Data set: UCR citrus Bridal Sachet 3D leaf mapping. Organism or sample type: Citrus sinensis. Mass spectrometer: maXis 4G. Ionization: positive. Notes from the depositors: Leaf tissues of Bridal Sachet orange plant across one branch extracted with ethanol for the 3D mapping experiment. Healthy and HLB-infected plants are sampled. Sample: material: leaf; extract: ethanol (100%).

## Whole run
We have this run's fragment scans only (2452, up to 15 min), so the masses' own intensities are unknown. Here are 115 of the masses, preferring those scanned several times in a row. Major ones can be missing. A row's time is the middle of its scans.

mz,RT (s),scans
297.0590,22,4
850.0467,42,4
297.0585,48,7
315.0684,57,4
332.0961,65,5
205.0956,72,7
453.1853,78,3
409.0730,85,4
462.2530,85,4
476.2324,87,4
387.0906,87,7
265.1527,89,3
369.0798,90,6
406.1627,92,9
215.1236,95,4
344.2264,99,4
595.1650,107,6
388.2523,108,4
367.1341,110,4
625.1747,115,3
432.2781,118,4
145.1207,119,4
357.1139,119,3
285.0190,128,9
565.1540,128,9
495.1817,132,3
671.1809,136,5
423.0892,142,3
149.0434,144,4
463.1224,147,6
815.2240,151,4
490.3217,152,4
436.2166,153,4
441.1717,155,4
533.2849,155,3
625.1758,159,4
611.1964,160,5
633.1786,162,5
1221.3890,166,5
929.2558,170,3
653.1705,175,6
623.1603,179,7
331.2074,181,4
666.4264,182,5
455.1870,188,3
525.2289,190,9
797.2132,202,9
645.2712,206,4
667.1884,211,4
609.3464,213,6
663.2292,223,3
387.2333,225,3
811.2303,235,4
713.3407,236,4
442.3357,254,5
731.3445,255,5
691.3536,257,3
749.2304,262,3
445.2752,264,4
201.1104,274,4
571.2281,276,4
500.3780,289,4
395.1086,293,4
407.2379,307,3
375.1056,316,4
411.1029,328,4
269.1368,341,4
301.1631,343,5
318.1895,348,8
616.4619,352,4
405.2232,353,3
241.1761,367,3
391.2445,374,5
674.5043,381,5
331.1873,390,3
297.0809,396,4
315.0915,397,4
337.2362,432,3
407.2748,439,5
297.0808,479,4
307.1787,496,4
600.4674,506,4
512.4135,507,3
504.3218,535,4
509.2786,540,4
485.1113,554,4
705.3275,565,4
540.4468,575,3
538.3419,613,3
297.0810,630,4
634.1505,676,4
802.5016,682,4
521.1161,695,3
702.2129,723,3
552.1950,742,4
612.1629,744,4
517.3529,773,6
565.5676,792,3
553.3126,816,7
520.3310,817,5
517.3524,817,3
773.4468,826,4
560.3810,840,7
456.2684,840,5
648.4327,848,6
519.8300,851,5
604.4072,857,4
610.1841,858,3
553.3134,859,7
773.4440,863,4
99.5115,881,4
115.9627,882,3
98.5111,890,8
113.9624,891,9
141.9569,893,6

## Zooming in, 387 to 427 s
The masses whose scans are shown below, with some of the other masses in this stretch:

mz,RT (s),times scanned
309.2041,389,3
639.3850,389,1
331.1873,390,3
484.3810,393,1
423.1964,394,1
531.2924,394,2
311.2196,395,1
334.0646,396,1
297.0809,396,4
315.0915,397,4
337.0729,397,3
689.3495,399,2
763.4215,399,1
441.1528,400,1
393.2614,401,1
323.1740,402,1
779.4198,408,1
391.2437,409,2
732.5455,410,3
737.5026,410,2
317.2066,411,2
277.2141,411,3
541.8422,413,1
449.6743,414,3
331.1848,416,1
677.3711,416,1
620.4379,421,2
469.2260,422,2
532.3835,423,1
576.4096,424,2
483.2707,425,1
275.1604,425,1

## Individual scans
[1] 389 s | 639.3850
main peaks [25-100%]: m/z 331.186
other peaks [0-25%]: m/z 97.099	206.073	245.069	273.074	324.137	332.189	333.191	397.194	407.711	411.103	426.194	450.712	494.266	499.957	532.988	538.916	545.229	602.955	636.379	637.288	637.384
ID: Ion formula probably C36H56NaO8+.
Annotated peaks: 97.099 C7H13+ | 397.194 C22H30NaO5+

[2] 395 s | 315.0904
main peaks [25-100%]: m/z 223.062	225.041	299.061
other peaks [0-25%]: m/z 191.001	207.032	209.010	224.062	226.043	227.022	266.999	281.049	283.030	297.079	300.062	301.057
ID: Reads as siloxane background ion.

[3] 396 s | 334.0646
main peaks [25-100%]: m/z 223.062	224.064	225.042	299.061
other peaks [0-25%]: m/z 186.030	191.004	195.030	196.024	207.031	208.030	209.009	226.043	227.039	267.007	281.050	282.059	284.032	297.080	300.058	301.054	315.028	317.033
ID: Reads as siloxane background ion.

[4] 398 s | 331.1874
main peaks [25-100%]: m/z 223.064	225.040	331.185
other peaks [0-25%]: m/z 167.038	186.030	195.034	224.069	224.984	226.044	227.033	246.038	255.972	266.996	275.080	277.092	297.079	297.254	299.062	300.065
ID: Ion formula C18H28NaO4+; adduct and structure open. This ion alone may not settle the call. Much of the strong signal is not assigned to this ion.

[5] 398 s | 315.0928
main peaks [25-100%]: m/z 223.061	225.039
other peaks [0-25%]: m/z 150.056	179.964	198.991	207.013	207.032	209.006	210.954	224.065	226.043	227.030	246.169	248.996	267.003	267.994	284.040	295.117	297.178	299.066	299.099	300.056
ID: Reads as siloxane background ion. This scan alone may not settle the call.

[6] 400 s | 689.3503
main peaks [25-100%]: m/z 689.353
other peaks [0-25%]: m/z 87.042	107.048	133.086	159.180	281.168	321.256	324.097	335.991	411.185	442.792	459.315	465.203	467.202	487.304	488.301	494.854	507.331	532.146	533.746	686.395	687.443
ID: Ion formula probably C35H54NaO12+.

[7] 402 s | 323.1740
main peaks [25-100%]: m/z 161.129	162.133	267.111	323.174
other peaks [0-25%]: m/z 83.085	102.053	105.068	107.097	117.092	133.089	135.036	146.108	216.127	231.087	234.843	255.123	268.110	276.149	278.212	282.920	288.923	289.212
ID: C20H23N2O2+; most likely C20H22N2O2 as [M+H]+. No structure assigned.

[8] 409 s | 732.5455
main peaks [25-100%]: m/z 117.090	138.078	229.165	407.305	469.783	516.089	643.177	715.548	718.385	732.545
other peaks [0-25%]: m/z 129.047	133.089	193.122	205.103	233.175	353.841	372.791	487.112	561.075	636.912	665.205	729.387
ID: Ion formula probably C36H78NO13+. This ion alone may not settle the call. Much of the strong signal is not assigned to this ion.

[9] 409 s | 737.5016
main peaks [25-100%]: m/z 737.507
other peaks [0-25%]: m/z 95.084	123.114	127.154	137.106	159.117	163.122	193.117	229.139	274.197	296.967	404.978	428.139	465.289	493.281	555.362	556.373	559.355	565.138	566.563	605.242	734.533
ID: Ion formula probably C36H74NaO13+. This ion alone may not settle the call.

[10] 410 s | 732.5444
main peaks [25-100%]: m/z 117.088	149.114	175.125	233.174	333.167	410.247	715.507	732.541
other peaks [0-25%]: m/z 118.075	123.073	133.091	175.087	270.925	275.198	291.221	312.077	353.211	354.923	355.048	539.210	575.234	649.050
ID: Ion formula probably C36H78NO13+. This ion alone may not settle the call. Much of the strong signal is not assigned to this ion.

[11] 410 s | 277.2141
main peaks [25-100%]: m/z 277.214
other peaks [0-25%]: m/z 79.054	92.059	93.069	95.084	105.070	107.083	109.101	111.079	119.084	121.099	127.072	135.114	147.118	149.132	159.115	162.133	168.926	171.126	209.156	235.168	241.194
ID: Ion formula probably C18H29O2+.

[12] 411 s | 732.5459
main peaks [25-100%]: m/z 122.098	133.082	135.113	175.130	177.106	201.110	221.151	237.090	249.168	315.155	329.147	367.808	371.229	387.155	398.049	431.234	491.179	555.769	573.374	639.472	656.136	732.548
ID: Ion formula probably C36H78NO13+.

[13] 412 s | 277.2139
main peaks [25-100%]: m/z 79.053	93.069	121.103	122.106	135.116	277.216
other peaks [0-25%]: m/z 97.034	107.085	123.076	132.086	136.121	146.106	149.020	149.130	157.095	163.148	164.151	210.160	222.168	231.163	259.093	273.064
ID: Ion formula C18H29O2+; adduct and structure open. This scan alone may not settle the call.

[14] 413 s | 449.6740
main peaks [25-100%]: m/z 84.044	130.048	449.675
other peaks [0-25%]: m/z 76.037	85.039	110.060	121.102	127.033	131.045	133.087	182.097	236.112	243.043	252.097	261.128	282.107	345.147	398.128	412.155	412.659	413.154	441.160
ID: Fragments with one fitting formula: 121.102 C9H13+, 85.039 C3H5N2O+, 84.044 C4H6NO+.

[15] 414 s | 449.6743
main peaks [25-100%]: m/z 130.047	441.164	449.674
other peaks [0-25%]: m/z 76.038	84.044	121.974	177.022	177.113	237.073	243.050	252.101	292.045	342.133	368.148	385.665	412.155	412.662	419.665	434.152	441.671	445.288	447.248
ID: Fragments with one fitting formula: 84.044 C4H6NO+, 76.038 C2H6NO2+.

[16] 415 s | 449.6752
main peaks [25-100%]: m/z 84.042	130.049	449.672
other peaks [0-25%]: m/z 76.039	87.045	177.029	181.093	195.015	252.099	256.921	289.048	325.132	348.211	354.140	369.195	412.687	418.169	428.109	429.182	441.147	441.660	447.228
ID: Fragments with one fitting formula: 87.045 C4H7O2+, 76.039 C2H6NO2+.

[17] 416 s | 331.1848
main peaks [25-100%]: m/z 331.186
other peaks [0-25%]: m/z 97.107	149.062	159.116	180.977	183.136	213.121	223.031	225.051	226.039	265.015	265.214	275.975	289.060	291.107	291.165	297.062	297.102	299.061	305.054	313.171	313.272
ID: Ion formula probably C18H28NaO4+. This ion alone may not settle the call.

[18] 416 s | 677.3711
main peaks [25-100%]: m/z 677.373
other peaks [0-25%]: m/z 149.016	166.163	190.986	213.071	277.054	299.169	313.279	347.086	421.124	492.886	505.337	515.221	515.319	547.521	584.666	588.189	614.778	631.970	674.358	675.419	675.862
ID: Ion formula probably C31H58NaO14+. This ion alone may not settle the call.

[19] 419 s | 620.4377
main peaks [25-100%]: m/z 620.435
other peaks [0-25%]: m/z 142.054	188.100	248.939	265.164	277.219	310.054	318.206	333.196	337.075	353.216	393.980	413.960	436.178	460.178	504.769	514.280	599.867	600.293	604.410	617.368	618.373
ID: Ion formula C32H62NO10+; adduct and structure open. This scan alone may not settle the call.

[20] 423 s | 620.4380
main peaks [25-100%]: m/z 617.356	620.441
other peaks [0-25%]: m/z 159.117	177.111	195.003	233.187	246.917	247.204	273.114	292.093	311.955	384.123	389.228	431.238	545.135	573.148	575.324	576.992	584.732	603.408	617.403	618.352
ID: Ion formula probably C32H62NO10+. This scan alone may not settle the call.

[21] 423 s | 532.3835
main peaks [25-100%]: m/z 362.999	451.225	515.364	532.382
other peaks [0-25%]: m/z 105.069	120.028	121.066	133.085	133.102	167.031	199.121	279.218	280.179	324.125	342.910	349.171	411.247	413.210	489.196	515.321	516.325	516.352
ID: Ion formula C28H54NO8+; adduct and structure open. This scan alone may not settle the call.

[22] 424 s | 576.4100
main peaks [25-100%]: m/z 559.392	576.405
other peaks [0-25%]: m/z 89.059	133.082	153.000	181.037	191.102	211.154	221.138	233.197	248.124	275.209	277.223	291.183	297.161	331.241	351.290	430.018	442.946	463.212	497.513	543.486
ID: Ion formula C30H58NO9+; adduct and structure open. This scan alone may not settle the call.

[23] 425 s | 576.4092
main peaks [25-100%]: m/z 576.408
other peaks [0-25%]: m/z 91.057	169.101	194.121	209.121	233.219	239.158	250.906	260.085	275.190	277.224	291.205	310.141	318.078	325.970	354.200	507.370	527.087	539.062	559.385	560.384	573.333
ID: Ion formula C30H58NO9+; adduct and structure open. This scan alone may not settle the call.

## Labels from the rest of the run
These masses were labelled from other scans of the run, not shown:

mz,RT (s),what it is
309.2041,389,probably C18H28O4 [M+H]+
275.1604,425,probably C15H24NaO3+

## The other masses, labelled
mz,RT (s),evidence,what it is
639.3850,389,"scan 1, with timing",probably [2M+Na]+ of the molecule that gives 309.2041 (C18H28O4)
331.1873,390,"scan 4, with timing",probably [M+Na]+ of the molecule that gives 309.2041 (C18H28O4)
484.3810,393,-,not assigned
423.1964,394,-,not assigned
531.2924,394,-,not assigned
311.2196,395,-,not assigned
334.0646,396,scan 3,probably a siloxane background ion
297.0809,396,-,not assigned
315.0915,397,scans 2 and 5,probably a siloxane background ion
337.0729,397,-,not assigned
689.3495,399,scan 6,tentatively C35H54NaO12+
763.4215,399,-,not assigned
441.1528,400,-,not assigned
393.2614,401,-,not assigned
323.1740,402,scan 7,probably C20H22N2O2 [M+H]+
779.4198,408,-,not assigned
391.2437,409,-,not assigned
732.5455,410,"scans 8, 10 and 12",tentatively C36H78NO13+ (the spectrum may be mixed)
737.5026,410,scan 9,tentatively C36H74NaO13+
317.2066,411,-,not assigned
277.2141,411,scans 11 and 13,tentatively C18H29O2+
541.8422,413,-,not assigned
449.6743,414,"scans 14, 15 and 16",not assigned
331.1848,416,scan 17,tentatively C18H28NaO4+
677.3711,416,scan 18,tentatively C31H58NaO14+
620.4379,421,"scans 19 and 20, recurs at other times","probably C32H62NO10+ (perhaps background, or a peak's tail)"
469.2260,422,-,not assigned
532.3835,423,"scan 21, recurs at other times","probably C28H54NO8+ (perhaps background, or a peak's tail)"
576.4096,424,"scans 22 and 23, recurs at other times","probably C30H58NO9+ (perhaps background, or a peak's tail)"
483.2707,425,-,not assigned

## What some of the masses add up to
- At 389 s, 3 masses probably come from one molecule, C18H28O4: 309.2041 [M+H]+, 331.1873 [M+Na]+ and 639.3850 [2M+Na]+.